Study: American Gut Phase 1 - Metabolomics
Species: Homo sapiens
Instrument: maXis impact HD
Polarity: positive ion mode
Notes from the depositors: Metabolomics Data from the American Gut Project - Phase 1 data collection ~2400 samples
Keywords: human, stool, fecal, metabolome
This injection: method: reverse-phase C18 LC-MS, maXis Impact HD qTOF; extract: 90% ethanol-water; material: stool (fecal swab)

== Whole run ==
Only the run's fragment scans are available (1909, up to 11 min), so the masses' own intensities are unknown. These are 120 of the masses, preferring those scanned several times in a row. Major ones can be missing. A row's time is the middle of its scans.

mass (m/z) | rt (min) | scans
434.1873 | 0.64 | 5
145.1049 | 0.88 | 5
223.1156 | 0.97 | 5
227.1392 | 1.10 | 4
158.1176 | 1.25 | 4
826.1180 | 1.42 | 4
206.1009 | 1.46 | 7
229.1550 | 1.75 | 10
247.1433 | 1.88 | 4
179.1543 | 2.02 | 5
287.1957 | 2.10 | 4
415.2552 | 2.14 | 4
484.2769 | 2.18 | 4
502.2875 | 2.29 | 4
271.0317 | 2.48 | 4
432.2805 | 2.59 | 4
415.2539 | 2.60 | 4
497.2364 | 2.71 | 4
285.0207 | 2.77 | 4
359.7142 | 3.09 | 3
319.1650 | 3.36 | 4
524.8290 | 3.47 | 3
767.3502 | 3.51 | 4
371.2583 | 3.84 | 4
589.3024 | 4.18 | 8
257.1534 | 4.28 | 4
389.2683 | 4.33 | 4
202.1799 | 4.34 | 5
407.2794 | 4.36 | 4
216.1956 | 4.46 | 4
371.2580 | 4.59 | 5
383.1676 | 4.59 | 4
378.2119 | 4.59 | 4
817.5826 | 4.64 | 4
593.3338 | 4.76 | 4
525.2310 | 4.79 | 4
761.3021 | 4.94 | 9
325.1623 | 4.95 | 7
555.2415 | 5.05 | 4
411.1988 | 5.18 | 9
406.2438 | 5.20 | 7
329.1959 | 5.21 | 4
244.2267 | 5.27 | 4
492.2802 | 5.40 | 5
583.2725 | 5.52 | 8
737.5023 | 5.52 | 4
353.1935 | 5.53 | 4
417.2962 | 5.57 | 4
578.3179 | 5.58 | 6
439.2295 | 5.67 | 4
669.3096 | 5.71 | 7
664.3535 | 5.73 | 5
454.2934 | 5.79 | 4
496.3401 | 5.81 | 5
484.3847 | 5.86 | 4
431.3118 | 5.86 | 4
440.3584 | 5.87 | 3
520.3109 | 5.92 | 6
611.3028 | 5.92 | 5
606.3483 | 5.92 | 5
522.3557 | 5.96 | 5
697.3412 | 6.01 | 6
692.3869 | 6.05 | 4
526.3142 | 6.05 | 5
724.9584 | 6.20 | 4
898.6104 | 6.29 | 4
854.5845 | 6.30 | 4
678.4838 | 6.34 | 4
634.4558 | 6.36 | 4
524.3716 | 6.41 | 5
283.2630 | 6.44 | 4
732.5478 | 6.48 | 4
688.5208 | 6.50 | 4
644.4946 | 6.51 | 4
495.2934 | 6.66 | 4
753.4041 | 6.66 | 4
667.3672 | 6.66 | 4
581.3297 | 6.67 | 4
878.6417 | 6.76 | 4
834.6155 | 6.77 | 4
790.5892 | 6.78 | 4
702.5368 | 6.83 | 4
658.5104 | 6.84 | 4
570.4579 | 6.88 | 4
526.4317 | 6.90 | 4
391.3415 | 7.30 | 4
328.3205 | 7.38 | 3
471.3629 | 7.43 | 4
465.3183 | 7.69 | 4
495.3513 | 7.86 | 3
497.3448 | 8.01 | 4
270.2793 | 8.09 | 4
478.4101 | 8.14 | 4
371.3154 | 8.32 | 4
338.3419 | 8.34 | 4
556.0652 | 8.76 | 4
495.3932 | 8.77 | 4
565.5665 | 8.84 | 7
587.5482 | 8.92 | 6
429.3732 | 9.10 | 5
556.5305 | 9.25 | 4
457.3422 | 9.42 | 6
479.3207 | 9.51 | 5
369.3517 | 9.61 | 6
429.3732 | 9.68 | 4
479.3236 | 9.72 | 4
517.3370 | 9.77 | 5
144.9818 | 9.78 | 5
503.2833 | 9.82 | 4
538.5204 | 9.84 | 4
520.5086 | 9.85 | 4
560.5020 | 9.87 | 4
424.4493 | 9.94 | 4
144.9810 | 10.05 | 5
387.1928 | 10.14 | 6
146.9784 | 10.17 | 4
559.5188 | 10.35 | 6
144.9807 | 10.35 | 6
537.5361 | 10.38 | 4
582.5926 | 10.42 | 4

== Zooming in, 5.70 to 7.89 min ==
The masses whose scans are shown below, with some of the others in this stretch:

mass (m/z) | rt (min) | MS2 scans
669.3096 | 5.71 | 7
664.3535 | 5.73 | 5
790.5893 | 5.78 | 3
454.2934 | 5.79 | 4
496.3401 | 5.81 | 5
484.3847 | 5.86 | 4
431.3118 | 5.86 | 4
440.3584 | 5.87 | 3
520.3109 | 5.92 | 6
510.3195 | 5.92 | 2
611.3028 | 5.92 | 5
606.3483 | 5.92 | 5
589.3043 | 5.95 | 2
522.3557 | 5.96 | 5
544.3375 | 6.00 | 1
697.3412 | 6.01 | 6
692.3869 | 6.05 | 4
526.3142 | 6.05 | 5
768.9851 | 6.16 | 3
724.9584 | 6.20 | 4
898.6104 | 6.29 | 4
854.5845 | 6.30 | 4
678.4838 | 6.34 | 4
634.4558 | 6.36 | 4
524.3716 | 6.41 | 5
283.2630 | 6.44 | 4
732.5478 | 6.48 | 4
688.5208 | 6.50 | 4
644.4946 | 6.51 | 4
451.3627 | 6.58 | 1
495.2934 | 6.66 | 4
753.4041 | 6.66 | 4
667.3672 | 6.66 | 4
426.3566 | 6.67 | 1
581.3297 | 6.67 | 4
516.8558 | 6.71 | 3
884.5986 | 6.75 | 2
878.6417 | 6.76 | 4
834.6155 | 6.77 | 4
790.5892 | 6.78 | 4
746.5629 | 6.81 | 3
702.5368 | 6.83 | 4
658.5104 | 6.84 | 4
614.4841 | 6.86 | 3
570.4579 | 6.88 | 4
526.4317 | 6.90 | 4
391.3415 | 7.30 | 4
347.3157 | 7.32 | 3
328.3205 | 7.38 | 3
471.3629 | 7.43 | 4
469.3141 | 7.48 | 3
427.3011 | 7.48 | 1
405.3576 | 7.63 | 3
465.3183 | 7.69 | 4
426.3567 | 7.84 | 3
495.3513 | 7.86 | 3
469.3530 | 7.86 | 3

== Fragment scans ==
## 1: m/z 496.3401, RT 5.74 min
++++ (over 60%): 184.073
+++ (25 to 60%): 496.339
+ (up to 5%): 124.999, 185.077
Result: The ion is C24H51NO7P+. Class: Glycerophospholipids.
Fragment ions: 124.999: C2H6O4P+ | 184.073: C5H15NO4P+ | 496.339: precursor

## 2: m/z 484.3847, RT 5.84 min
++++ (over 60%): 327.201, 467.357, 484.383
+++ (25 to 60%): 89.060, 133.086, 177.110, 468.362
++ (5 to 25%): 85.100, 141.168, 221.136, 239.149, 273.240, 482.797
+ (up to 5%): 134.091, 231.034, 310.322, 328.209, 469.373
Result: Tentatively CCCCCCCCCCOCCOCCOCCOCCOCCOCCOCCO or a related isomer (C24H50O8, [M+NH4]+). Class: Organooxygen compounds.
Fragment ions: 89.060: C4H9O2+ | 133.086: C6H13O3+ | 239.149: C10H23O6+ | 327.201: C14H31O8+ | 467.357: C24H51O8+ loss of NH3 | 484.383: precursor

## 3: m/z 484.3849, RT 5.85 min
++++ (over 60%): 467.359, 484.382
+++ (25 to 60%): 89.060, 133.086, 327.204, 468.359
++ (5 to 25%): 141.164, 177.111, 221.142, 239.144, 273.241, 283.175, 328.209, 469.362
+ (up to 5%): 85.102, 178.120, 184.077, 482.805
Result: C24H54NO8+; most likely C24H50O8 as [M+NH4]+. No structure assigned. This scan alone may not settle the call.
Possible structures for C24H50O8 [M+NH4]+ (probability): CCCCCCCCCCOCCOCCOCCOCCOCCOCCOCCO 24% | CCCCCCCCCCC(O)COCCOCCOCCOCCOCCOCCO 4% | other 72%
Fragment ions: 89.060: C4H9O2+ | 133.086: C6H13O3+ | 141.164: C10H21+ | 283.175: C12H27O7+ | 467.359: C24H51O8+ loss of NH3 | 484.382: precursor

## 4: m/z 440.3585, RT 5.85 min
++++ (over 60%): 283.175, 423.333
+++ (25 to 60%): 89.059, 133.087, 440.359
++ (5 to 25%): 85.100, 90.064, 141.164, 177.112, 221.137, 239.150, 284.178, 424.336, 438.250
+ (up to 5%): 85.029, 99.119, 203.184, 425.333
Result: Tentatively CCCCCCCCCCOCCOCCOCCOCCOCCOCCO or a related isomer (C22H46O7, [M+NH4]+).
Possible structures for C22H46O7 [M+NH4]+ (probability): CCCCCCCCCCOCCOCCOCCOCCOCCOCCO 42% | CCCCCCCCC(C)OCCOCCOCCOCCOCCOCCO (in silico) 5% | CCCCCC(CCC)COCCOCCOCCOCCOCCOCCO 5% | other 48%
Fragment ions: 85.100: C6H13+ | 89.059: C4H9O2+ | 133.087: C6H13O3+ | 141.164: C10H21+ | 177.112: C8H17O4+ | 239.150: C10H23O6+ | 283.175: C12H27O7+ | 423.333: C22H47O7+ loss of NH3 | 440.359: precursor

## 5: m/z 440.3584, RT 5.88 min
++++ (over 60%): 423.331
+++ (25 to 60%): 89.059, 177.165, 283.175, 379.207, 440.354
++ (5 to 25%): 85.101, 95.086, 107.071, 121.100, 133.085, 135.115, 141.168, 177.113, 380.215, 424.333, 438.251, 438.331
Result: C22H50NO7+; most likely C22H46O7 as [M+NH4]+. No structure assigned. This scan alone may not settle the call.
Possible structures for C22H46O7 [M+NH4]+ (probability): CCCCCCCCCCOCCOCCOCCOCCOCCOCCO 37% | CCCCCCCCC(C)OCCOCCOCCOCCOCCOCCO (in silico) 4% | CCCCCC(CCC)COCCOCCOCCOCCOCCOCCO 4% | other 55%
Fragment ions: 85.101: C6H13+ | 95.086: C7H11+ | 107.071: C4H11O3+ | 133.085: C6H13O3+ | 177.113: C8H17O4+ | 283.175: C12H27O7+ | 423.331: C22H47O7+ loss of NH3 | 440.354: precursor

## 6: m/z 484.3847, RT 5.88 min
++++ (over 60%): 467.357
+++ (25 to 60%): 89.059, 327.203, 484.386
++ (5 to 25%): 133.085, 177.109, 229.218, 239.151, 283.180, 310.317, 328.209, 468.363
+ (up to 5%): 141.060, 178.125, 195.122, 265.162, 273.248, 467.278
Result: Tentatively CCCCCCCCCCOCCOCCOCCOCCOCCOCCOCCO or a related isomer (C24H50O8, [M+NH4]+). Class: Organooxygen compounds.
Fragment ions: 89.059: C4H9O2+ | 133.085: C6H13O3+ | 195.122: C8H19O5+ | 239.151: C13H21NO3+• | 327.203: C14H31O8+ | 467.357: C24H51O8+ loss of NH3 | 484.386: precursor

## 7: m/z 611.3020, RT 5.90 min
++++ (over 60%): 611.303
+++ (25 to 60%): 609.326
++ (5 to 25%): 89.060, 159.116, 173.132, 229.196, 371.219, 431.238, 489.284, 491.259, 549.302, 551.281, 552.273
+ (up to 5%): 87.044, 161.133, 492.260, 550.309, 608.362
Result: Tentative composition C29H48NaO12+. This scan alone may not settle the call.

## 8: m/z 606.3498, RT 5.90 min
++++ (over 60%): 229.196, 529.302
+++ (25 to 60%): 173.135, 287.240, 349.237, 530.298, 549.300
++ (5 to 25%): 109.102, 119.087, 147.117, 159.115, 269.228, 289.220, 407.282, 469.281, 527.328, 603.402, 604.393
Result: Tentative composition C29H52NO12+. This scan alone may not settle the call.
Fragment ions: 147.117: C11H15+ | 229.196: C17H25+ | 349.237: C21H33O4+ | 407.282: C27H37NO2+• | 469.281: C25H41O8+ | 529.302: C27H45O10+ loss of C2H7NO2

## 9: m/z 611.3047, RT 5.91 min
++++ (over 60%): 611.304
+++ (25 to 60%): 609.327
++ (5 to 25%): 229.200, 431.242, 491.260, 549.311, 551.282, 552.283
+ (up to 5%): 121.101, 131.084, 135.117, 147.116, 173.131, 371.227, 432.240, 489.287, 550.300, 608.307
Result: Tentative composition C29H48NaO12+. This scan alone may not settle the call.
Fragment ions: 121.101: C9H13+ | 135.117: C10H15+ | 147.116: C11H15+ | 371.227: C16H35O9+ | 431.242: C23H36NaO6+ | 491.260: C25H40NaO8+ | 550.300: C26H46O12+• | 551.282: C27H44NaO10+ loss of C2H4O2 | 611.304: precursor

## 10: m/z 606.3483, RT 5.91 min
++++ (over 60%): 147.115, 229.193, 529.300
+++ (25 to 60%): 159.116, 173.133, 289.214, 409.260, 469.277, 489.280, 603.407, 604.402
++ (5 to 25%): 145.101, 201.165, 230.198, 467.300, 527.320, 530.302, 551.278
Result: Tentative composition C29H52NO12+. This scan alone may not settle the call.

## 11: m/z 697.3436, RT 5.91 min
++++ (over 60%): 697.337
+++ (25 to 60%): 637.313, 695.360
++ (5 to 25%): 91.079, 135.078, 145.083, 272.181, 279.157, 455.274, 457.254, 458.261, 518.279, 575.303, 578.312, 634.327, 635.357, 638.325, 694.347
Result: Tentative composition C33H54NaO14+. This scan alone may not settle the call.

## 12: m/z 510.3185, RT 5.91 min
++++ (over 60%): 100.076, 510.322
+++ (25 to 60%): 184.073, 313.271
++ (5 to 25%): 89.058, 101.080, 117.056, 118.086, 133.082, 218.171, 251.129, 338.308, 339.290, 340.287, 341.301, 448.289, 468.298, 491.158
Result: Small ions: 118.086 C5H12NO2+, 100.076 C5H10NO+. Formula: undetermined. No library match.

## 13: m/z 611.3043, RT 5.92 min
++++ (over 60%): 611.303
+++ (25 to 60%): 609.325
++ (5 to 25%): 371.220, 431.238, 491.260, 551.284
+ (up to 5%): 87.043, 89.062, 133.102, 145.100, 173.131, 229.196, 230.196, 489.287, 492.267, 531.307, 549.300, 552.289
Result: Tentative composition C29H48NaO12+. This scan alone may not settle the call.

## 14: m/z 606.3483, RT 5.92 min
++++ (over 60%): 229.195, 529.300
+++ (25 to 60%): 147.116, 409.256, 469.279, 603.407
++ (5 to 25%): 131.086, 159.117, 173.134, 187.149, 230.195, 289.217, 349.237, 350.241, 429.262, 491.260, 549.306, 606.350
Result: Tentative composition C29H52NO12+. This scan alone may not settle the call.
Fragment ions: 131.086: C10H11+ | 147.116: C11H15+ | 159.117: C12H15+ | 187.149: C14H19+ | 229.195: C17H25+ | 289.217: C19H29O2+ | 349.237: C21H33O4+ | 429.262: C26H37O5+ | 469.279: C25H41O8+ | 529.300: C27H45O10+ loss of C2H7NO2 | 606.350: precursor

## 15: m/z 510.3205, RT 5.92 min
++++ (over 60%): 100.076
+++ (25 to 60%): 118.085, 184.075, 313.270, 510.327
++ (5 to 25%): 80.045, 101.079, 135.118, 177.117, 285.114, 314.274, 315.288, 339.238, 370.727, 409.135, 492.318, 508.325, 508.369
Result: Small ions: 100.076 C5H10NO+. Formula: undetermined. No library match.

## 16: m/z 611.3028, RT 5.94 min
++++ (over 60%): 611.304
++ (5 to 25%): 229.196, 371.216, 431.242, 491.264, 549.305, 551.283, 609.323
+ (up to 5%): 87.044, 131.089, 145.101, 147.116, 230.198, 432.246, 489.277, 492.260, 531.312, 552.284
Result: Tentative composition C29H48NaO12+. This scan alone may not settle the call.
Fragment ions: 87.044: C4H7O2+ | 145.101: C11H13+ | 147.116: C11H15+ | 229.196: C17H25+ | 491.264: C27H39O8+ | 549.305: C28H46NaO9+ loss of CH2O3 | 551.283: C27H44NaO10+ loss of C2H4O2 | 611.304: precursor

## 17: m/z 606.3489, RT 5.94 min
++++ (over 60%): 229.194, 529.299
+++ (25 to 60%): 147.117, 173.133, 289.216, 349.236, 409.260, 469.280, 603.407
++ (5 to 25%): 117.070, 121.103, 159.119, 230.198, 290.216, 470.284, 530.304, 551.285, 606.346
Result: Tentative composition C29H52NO12+. This scan alone may not settle the call.
Fragment ions: 117.070: C9H9+ | 147.117: C11H15+ | 173.133: C13H17+ | 229.194: C17H25+ | 289.216: C19H29O2+ | 349.236: C21H33O4+ | 409.260: C23H37O6+ | 469.280: C25H41O8+ | 529.299: C27H45O10+ loss of C2H7NO2 | 606.346: precursor

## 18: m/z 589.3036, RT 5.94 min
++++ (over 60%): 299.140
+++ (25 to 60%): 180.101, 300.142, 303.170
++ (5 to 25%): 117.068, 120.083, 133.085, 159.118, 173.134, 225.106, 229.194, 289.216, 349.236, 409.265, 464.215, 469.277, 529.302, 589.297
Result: C33H41N4O6+; most likely C33H40N4O6 as [M+H]+. No structure assigned. Class: Tetrapyrroles and derivatives.
Fragment ions: 159.118: C12H15+ | 180.101: C10H14NO2+ | 229.194: C17H25+ | 289.216: C19H29O2+ | 299.140: C20H17N3+• | 303.170: C17H23N2O3+ | 349.236: C19H31N3O3+• | 409.265: C29H33N2+ | 589.297: precursor

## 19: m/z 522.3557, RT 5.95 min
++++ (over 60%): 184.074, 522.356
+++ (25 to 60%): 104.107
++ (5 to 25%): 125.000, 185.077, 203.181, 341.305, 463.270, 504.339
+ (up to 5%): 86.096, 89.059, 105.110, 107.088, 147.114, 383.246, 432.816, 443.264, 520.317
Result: Fragments are those of a lysophosphatidylcholine. Mass fits LPC 18:1, C26H52NO7P, as [M+H]+. The chain is known only by its carbons and double bonds.
Fragment ions: 104.107: C5H14NO+ | 125.000: C2H6O4P+ | 184.074: C5H15NO4P+ | 341.305: C21H41O3+ | 522.356: precursor

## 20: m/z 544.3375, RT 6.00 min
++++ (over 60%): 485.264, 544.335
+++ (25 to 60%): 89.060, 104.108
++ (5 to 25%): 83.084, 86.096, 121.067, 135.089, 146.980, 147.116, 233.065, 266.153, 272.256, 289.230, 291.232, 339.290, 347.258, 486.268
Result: Elutes with scan 19, and the two masses fit one molecule, C26H52NO7P, as [M+H]+ there and [M+Na]+ here. Tentatively the lipid LPC 18:1 (C26H52NO7P, [M+Na]+).
Fragment ions: 86.096: C5H12N+ | 104.108: C5H14NO+ | 147.116: C11H15+ | 266.153: C18H20NO+ | 291.232: C19H31O2+ | 339.290: C21H39O3+ | 485.264: C23H43NaO7P+ loss of C3H9N | 544.335: precursor

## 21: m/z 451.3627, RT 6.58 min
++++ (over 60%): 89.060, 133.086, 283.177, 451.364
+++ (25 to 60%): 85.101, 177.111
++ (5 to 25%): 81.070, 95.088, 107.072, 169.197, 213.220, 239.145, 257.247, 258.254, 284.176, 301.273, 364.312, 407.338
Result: The ion is C24H51O7+. Class: Organooxygen compounds. This scan alone may not settle the call.
Fragment ions: 81.070: C6H9+ | 85.101: C6H13+ | 257.247: C16H33O2+ | 301.273: C18H37O3+ | 407.338: C22H47O6+ loss of C2H4O | 451.364: precursor

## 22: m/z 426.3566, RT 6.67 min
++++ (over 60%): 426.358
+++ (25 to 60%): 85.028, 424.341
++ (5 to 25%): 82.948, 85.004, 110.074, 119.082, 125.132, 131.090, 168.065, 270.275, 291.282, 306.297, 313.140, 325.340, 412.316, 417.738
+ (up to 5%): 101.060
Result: Small ions: 168.065 C8H10NO3+, 125.132 C9H17+, 101.060 C5H9O2+, 85.028 C4H5O2+. Ranked ion formulas (unconfirmed): C25H48NO4+, score 0.22. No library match.

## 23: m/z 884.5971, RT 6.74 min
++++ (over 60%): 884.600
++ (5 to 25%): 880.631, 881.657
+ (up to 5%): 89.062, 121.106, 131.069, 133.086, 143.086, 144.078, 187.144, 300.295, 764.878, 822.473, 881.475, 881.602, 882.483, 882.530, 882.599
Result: Small ions: 143.086 C11H11+, 133.086 C6H13O3+. Formula: undetermined. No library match.

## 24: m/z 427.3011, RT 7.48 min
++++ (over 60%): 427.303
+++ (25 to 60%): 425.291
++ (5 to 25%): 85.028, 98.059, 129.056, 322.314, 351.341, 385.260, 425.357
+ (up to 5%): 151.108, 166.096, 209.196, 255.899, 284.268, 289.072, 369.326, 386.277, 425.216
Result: Small ions: 151.108 C5H15N2O3+, 85.028 C4H5O2+. Formula: undetermined. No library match.

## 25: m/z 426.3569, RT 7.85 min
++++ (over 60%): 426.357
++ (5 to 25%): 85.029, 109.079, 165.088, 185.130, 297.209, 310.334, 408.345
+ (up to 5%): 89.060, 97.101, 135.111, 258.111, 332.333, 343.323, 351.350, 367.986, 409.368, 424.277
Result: Tentative composition C25H48NO4+. This scan alone may not settle the call.

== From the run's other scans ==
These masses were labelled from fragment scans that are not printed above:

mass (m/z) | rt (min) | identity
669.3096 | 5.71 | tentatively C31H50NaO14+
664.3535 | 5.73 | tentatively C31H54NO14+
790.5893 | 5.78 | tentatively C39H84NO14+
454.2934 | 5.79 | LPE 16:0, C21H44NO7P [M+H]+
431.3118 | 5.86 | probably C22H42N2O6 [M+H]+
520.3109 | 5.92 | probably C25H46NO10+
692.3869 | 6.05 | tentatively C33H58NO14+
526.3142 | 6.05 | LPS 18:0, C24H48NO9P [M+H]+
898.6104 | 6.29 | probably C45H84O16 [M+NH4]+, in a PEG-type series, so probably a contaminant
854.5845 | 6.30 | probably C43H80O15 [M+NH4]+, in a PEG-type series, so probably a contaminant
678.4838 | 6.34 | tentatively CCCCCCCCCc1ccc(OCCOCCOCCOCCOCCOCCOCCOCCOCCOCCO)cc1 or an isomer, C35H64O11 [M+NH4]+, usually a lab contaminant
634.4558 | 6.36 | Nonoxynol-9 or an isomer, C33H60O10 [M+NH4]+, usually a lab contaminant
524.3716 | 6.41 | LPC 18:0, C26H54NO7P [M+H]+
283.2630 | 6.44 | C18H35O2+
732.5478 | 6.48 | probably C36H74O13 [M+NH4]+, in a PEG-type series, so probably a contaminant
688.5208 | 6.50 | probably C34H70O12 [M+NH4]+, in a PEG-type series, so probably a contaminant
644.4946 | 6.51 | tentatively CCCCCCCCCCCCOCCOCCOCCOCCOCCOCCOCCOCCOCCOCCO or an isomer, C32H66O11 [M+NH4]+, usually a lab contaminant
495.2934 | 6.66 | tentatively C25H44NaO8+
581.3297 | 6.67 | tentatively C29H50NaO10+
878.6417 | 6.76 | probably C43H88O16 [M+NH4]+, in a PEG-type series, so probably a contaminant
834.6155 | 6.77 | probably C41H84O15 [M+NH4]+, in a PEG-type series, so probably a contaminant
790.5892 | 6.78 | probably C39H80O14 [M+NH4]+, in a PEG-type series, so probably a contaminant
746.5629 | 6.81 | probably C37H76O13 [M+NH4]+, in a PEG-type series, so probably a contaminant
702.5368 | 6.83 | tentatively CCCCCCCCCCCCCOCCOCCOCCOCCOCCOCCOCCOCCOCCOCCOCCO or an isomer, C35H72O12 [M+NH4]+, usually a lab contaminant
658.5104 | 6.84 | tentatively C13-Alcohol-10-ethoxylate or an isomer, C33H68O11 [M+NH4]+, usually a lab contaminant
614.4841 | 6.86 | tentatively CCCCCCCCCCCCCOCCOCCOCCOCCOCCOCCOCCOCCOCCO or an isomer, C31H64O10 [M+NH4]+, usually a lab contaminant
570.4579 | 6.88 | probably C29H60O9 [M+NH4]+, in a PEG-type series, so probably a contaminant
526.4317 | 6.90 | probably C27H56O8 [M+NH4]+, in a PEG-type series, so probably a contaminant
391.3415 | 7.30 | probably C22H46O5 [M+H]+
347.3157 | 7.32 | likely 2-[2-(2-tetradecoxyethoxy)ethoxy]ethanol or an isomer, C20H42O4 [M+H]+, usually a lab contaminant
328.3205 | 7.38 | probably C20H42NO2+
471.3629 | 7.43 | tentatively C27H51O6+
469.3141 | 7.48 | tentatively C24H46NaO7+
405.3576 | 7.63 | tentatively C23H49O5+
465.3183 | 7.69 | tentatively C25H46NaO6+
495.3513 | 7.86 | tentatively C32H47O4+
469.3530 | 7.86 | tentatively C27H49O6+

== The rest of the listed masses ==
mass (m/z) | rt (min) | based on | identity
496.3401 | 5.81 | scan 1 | C24H51NO7P+
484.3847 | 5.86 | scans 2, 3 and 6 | tentatively CCCCCCCCCCOCCOCCOCCOCCOCCOCCOCCO or an isomer, C24H50O8 [M+NH4]+, usually a lab contaminant
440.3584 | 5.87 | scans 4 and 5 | tentatively CCCCCCCCCCOCCOCCOCCOCCOCCOCCO or an isomer, C22H46O7 [M+NH4]+, usually a lab contaminant
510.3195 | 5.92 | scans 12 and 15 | unlabelled
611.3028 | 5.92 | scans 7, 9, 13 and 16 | tentatively C29H48NaO12+
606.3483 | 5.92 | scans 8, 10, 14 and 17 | tentatively C29H52NO12+
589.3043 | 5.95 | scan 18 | probably C33H40N4O6 [M+H]+
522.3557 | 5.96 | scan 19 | LPC 18:1, C26H52NO7P [M+H]+
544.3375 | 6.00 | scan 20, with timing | probably [M+Na]+ of the molecule that gives 522.3557 (LPC 18:1)
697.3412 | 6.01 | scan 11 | tentatively C33H54NaO14+
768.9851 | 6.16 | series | probably a PEG-type polymer or detergent, in a series with steps of C2H4O
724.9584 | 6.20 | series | probably a PEG-type polymer or detergent, in a series with steps of C2H4O
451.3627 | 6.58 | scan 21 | probably C24H51O7+, in a PEG-type series, so probably a contaminant
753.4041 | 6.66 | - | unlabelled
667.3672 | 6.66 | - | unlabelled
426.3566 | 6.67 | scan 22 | unlabelled
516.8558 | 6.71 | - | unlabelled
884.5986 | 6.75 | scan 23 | unlabelled
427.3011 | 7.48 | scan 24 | unlabelled
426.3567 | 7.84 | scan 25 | tentatively C25H48NO4+

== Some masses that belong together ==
- At 5.96 min, 2 masses probably come from one molecule, LPC 18:1 (C26H52NO7P): 522.3557 [M+H]+ and 544.3375 [M+Na]+.